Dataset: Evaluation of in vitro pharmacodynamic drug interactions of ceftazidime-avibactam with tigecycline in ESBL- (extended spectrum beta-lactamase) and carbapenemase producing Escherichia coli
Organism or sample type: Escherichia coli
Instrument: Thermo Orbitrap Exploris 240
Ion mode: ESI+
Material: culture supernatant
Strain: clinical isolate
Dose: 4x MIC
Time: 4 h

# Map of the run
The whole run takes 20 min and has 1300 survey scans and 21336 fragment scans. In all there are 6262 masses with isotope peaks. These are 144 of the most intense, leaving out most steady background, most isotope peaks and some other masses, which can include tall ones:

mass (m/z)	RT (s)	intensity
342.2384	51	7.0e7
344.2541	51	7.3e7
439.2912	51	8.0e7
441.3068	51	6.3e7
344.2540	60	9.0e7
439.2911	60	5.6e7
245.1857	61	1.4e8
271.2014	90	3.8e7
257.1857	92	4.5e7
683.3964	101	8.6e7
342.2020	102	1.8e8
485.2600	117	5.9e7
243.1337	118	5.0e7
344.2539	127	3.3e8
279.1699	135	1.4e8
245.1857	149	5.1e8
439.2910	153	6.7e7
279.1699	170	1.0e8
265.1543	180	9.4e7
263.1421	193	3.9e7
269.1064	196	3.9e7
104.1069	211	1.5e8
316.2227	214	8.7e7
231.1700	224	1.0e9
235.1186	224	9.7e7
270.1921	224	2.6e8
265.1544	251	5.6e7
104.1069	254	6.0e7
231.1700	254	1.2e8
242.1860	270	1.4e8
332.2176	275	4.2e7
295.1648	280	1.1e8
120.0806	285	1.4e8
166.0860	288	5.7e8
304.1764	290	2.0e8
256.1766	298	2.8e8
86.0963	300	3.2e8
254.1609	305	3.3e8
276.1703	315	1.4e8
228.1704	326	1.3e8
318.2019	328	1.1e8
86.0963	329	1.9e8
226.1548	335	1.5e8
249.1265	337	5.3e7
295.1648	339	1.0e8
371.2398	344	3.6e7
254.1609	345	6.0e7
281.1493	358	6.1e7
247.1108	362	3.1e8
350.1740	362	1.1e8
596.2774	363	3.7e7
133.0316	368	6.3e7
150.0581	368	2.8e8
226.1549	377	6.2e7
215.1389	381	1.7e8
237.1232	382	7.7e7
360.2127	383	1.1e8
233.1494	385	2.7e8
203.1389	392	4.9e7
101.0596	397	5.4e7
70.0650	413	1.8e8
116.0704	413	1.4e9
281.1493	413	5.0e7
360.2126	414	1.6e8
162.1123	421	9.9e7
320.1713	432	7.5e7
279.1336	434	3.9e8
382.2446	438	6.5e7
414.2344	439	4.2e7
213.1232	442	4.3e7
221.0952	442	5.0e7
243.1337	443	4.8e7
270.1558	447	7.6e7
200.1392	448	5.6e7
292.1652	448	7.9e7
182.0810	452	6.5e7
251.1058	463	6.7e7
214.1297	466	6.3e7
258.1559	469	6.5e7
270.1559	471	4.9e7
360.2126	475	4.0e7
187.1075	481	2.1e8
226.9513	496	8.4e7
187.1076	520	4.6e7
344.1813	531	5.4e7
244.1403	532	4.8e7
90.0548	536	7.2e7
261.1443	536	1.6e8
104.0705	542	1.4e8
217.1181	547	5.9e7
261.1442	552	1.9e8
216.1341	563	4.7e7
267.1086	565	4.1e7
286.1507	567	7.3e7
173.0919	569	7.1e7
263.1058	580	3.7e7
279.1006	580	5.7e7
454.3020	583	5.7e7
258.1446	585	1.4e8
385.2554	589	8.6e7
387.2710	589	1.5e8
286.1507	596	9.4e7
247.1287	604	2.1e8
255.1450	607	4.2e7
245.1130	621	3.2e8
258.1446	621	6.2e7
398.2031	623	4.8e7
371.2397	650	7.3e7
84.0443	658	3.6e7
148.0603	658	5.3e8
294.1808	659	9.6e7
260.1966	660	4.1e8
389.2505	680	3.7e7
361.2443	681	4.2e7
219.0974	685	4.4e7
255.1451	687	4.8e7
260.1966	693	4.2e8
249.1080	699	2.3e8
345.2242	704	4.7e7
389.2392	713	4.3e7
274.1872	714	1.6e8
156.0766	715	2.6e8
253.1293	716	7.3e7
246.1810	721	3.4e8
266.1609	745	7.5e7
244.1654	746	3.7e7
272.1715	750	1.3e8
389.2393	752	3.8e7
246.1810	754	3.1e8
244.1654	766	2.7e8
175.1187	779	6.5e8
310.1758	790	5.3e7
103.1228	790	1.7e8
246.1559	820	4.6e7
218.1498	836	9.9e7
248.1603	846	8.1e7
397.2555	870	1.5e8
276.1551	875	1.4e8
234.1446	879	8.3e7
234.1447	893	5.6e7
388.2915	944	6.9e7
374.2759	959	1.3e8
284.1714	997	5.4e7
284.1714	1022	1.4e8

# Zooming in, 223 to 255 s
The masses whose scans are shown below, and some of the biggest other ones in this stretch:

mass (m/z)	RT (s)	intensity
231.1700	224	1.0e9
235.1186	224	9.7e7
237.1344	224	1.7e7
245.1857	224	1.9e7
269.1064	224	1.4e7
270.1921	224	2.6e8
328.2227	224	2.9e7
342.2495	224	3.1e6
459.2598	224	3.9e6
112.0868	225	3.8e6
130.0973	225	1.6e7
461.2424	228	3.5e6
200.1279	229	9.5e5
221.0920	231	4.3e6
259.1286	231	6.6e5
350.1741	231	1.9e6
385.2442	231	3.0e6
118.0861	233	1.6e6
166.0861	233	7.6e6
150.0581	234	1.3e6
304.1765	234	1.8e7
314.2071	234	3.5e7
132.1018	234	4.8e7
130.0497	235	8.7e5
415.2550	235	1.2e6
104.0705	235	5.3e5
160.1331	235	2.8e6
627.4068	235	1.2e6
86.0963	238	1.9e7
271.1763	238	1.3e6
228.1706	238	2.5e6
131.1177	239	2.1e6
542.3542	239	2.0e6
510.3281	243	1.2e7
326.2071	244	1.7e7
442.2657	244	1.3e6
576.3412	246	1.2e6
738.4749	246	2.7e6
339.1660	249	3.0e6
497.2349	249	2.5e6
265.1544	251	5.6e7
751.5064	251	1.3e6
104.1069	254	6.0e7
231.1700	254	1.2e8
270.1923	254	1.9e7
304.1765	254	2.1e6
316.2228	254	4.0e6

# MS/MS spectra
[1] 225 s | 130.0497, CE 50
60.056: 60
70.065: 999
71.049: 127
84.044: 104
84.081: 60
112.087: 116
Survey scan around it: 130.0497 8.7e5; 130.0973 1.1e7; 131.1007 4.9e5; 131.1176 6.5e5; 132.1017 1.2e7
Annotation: Composition C5H8NO3+; not identified further. Likely class: Carboxylic acids and derivatives.
Ranked candidates: Pyroglutamic acid, O=C1CCC(C(=O)O)N1 as [M+H]+ 0.37; glutamic acid, NC(CCC(=O)O)C(=O)O as [M+H-H2O]+ 0.09; 4-Oxoproline, O=C1CNC(C(=O)O)C1 as [M+H]+ 0.04; other 0.50
Annotated peaks: 71.049 = C4H7O+ (CHNO2 lost); 84.044 = C4H6NO+ (CH2O2 lost)

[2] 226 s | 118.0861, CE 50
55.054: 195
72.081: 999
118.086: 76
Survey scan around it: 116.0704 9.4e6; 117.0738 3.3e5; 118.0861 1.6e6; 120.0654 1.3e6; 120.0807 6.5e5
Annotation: Composition C5H12NO2+; not identified further. Likely class: Carboxylic acids and derivatives.
Annotated peaks: 55.054 = C4H7+ (CH5NO2 lost); 72.081 = C4H10N+ (CH2O2 lost); 118.086 = C5H12NO2+ precursor

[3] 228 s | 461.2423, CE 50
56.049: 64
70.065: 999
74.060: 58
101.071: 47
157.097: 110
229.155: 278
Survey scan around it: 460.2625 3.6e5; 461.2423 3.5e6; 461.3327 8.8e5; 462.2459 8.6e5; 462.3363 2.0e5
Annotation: Composition C20H37N4O6S+; not identified further. Likely class: Carboxylic acids and derivatives.
Annotated peaks: 56.049 = C3H6N+; 70.065 = C4H8N+; 74.060 = C3H8NO+; 101.071 = C4H9N2O+; 157.097 = C7H13N2O2+; 229.155 = C11H21N2O3+

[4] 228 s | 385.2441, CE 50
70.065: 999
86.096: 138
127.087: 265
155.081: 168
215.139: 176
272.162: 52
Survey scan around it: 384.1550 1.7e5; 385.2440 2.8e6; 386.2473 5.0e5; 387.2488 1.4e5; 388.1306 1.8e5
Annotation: C18H33N4O5+; most likely C18H32N4O5 as [M+H]+. No structure assigned. Likely class: Polypeptides.
Ranked candidates for C18H32N4O5 [M+H]+: CCC(C)C(N)C(=O)NCC(=O)N1CCCC1C(=O)NC(C(=O)O)C(C)C (in silico) 0.12; other 0.88
Annotated peaks: 70.065 = C4H8N+; 86.096 = C5H12N+; 127.087 = C6H11N2O+; 155.081 = C7H11N2O2+; 215.139 = C10H19N2O3+

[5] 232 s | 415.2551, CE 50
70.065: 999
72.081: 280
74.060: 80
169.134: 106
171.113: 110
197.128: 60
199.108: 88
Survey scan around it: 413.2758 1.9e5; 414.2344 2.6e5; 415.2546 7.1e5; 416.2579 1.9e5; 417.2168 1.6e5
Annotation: C19H35N4O6+; most likely C19H34N4O6 as [M+H]+. No structure assigned. Likely class: Polypeptides.
Ranked candidates for C19H34N4O6 [M+H]+: CC(C)C(NC(=O)C(NC(=O)C1CCCN1C(=O)C(N)C(C)O)C(C)C)C(=O)O (in silico) 0.21; other 0.79
Annotated peaks: 70.065 = C4H8N+; 72.081 = C4H10N+; 74.060 = C3H8NO+; 169.134 = C9H17N2O+; 171.113 = C8H15N2O2+; 197.128 = C10H17N2O2+; 199.108 = C9H15N2O3+

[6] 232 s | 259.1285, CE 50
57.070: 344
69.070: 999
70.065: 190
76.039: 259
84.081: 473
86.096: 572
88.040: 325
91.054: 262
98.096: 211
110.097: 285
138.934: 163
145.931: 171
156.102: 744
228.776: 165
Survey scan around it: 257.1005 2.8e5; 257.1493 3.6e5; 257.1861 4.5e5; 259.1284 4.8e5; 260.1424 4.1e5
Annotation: C11H19N2O5+; most likely C11H18N2O5 as [M+H]+. No structure assigned. Likely class: Carboxylic acids and derivatives.
Annotated peaks: 57.070 = C4H9+; 69.070 = C5H9+; 70.065 = C4H8N+; 76.039 = C2H6NO2+; 84.081 = C5H10N+; 86.096 = C5H12N+; 88.040 = C3H6NO2+; 91.054 = C7H7+; 98.096 = C6H12N+; 110.097 = C7H12N+; 156.102 = C8H14NO2+

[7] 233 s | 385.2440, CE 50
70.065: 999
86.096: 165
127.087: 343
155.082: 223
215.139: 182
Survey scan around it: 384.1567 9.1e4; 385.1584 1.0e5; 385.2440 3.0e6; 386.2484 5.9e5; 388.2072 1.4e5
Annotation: C18H33N4O5+; most likely C18H32N4O5 as [M+H]+. No structure assigned. Likely class: Polypeptides.
Ranked candidates for C18H32N4O5 [M+H]+: CCC(C)C(N)C(=O)NCC(=O)N1CCCC1C(=O)NC(C(=O)O)C(C)C (in silico) 0.12; other 0.88
Annotated peaks: 70.065 = C4H8N+; 86.096 = C5H12N+; 127.087 = C6H11N2O+; 155.082 = C7H11N2O2+; 215.139 = C10H19N2O3+

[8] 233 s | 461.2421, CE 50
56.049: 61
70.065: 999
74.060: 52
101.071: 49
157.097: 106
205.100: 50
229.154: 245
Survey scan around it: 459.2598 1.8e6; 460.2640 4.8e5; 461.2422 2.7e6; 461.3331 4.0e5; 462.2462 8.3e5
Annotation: Composition C20H37N4O6S+; not identified further. Likely class: Carboxylic acids and derivatives.
Annotated peaks: 56.049 = C3H6N+; 70.065 = C4H8N+; 74.060 = C3H8NO+; 101.071 = C4H9N2O+; 157.097 = C7H13N2O2+; 229.154 = C11H21N2O3+

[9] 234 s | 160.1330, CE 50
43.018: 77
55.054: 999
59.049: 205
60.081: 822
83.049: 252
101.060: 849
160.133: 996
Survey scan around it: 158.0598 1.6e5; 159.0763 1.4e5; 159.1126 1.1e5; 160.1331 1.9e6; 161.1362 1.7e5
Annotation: Composition C8H18NO2+; not identified further.
Annotated peaks: 43.018 = C2H3O+; 55.054 = C4H7+; 59.049 = C3H7O+; 60.081 = C3H10N+; 83.049 = C5H7O+; 101.060 = C5H9O2+ (C3H9N lost); 160.133 = C8H18NO2+ precursor

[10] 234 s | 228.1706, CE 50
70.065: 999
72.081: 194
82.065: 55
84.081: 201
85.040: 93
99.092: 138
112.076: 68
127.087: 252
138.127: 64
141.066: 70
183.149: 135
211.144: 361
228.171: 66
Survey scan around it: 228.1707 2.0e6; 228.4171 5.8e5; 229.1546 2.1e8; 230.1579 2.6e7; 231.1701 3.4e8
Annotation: Composition C11H22N3O2+; not identified further.
Ranked candidates for C11H21N3O2 [M+H]+: CC(C)CC1NC(=O)C(CCCN)NC1=O (in silico) 0.07; 3-(4-aminobutyl)-6-propan-2-ylpiperazine-2,5-dione, CC(C)C1NC(=O)C(CCCCN)NC1=O (in silico) 0.04; other 0.89
Annotated peaks: 70.065 = C4H8N+; 72.081 = C4H10N+; 82.065 = C5H8N+; 84.081 = C5H10N+; 85.040 = C3H5N2O+; 99.092 = C5H11N2+; 112.076 = C6H10NO+; 127.087 = C6H11N2O+; 138.127 = C9H16N+ (C2H6N2O2 lost); 141.066 = C6H9N2O2+ (C5H13N lost); 183.149 = C10H19N2O+ (CH3NO lost); 211.144 = C11H19N2O2+ (NH3 lost); 228.171 = C11H22N3O2+ precursor

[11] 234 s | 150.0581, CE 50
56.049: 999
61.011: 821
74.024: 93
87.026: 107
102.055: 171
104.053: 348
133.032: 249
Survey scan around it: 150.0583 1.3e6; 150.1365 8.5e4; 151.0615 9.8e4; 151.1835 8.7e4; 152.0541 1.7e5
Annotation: [M+H]+ of Methionine (C5H11NO2S); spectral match. CSCCC(N)C(=O)O. Class: Organic acids and derivatives / Carboxylic acids and derivatives.
Annotated peaks: 56.049 = C3H6N+ (C2H6O2S lost); 61.011 = C2H5S+ (C3H7NO2 lost); 74.024 = C2H4NO2+ (C3H8S lost); 87.026 = C4H7S+ (CH5NO2 lost); 102.055 = C4H8NO2+ (CH4S lost); 104.053 = C4H10NS+ (CH2O2 lost); 133.032 = C5H9O2S+ (NH3 lost)

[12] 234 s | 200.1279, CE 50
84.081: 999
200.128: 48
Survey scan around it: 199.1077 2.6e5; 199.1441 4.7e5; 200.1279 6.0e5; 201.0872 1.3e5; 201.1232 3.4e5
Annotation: Composition C10H18NO3+; not identified further.
Annotated peaks: 84.081 = C5H10N+; 200.128 = C10H18NO3+ precursor

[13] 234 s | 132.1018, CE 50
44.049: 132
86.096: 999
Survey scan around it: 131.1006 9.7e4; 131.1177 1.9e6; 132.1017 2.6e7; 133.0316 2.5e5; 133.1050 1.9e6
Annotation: Tentative: Leucine (C6H13NO2, [M+H]+), NC(CC(C)C)C(=O)O, or a close isomer. Alternative with the same formula: Norleucine (CCCCC(N)C(=O)O). Belongs to Organic acids and derivatives / Carboxylic acids and derivatives.
Annotated peaks: 44.049 = C2H6N+ (C4H8O2 lost); 86.096 = C5H12N+ (CH2O2 lost)

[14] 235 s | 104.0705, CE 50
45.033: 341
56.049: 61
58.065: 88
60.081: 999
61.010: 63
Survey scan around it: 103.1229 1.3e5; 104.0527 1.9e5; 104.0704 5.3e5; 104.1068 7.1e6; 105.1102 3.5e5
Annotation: C4H10NO2+; most likely C4H9NO2 as [M+H]+. No structure assigned.
Ranked candidates: 3-aminoisobutanoic acid, CC(CN)C(=O)O as [M+H]+ 0.10; carboxy(trimethyl)azanium, C[N+](C)(C)C(=O)O as [M]+ 0.06; gamma-Aminobutyric acid, NCCCC(=O)O as [M+H]+ 0.04; other 0.80
Annotated peaks: 45.033 = C2H5O+ (C2H5NO lost); 56.049 = C3H6N+ (CH4O2 lost); 58.065 = C3H8N+ (CH2O2 lost); 60.081 = C3H10N+ (CO2 lost)

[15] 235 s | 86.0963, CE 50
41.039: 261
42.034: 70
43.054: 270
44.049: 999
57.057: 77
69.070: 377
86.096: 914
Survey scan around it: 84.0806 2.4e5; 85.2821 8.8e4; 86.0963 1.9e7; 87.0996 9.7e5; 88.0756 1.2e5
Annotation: Composition C5H12N+; not identified further. Possibly formed in the source.
Annotated peaks: 41.039 = C3H5+ (C2H7N lost); 42.034 = C2H4N+ (C3H8 lost); 43.054 = C3H7+ (C2H5N lost); 44.049 = C2H6N+ (C3H6 lost); 69.070 = C5H9+ (NH3 lost); 86.096 = C5H12N+ precursor

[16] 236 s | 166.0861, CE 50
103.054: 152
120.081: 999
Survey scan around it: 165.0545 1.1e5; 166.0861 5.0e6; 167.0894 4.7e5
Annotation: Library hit: Phenylalanine; C9H11NO2; [M+H]+; NC(Cc1ccccc1)C(=O)O. Compound class: Carboxylic acids and derivatives.
Annotated peaks: 103.054 = C8H7+ (CH5NO2 lost); 120.081 = C8H10N+ (CH2O2 lost)

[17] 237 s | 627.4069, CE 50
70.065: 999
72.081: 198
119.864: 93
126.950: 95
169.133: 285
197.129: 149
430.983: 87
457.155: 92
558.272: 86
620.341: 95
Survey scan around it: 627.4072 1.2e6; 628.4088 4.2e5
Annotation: Composition C30H55N6O8+; not identified further.
Annotated peaks: 70.065 = C4H8N+; 72.081 = C4H10N+; 169.133 = C9H17N2O+; 197.129 = C10H17N2O2+

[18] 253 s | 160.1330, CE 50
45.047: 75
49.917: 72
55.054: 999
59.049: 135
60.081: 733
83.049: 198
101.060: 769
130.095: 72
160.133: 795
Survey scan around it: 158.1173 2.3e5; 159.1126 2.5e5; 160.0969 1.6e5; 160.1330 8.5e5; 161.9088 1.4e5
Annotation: Composition C8H18NO2+; not identified further.
Annotated peaks: 55.054 = C4H7+; 59.049 = C3H7O+; 60.081 = C3H10N+; 83.049 = C5H7O+; 101.060 = C5H9O2+ (C3H9N lost); 160.133 = C8H18NO2+ precursor

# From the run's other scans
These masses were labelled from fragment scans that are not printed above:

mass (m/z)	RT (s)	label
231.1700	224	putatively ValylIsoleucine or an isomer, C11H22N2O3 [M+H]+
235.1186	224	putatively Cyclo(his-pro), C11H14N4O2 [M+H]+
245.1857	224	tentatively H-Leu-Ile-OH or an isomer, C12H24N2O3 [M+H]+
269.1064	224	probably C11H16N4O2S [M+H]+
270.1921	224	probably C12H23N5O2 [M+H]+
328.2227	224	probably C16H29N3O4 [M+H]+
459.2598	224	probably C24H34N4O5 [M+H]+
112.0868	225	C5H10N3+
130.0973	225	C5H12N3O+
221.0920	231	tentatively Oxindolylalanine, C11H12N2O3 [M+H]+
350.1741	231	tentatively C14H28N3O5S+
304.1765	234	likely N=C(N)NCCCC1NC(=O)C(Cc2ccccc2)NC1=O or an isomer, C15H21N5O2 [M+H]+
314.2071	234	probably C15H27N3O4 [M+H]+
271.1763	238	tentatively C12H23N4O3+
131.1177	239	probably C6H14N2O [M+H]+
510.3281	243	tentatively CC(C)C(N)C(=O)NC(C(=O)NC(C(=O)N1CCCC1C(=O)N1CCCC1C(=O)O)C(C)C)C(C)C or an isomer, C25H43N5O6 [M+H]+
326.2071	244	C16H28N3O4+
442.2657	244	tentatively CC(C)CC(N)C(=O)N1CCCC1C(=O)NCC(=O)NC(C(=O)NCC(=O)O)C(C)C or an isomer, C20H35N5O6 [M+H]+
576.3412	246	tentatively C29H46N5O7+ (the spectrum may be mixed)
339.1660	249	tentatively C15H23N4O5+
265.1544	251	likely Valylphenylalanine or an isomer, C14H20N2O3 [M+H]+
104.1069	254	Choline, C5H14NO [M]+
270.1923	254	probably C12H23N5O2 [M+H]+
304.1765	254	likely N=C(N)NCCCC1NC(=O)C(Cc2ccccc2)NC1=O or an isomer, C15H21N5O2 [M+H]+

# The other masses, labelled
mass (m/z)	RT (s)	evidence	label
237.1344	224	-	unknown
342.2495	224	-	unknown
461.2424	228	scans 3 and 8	C20H37N4O6S+
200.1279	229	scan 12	C10H18NO3+
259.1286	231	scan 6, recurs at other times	probably C11H18N2O5 [M+H]+ (perhaps background, or a peak's tail)
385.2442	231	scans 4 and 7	probably C18H32N4O5 [M+H]+
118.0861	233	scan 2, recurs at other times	C5H12NO2+ (perhaps background, or a peak's tail)
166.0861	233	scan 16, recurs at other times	putatively Phenylalanine, C9H11NO2 [M+H]+ (perhaps background, or a peak's tail)
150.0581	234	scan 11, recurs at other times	putatively Methionine, C5H11NO2S [M+H]+ (perhaps background, or a peak's tail)
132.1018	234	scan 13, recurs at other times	tentatively Leucine or an isomer, C6H13NO2 [M+H]+ (perhaps background, or a peak's tail)
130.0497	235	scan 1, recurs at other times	C5H8NO3+ (perhaps background, or a peak's tail)
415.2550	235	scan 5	probably C19H34N4O6 [M+H]+
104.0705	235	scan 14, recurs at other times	probably C4H9NO2 [M+H]+ (perhaps background, or a peak's tail)
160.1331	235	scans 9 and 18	C8H18NO2+
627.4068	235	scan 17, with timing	probably [2M+H]+ of the molecule that gives 314.2071 (C15H27N3O4)
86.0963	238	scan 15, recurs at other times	C5H12N+ (perhaps background, or a peak's tail)
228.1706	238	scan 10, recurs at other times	C11H22N3O2+ (perhaps background, or a peak's tail)
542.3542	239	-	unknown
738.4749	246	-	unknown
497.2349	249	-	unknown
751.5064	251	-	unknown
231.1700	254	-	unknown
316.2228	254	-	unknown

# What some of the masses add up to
- At 234 s, 2 masses probably come from one molecule, C15H27N3O4: 314.2071 [M+H]+ and 627.4068 [2M+H]+.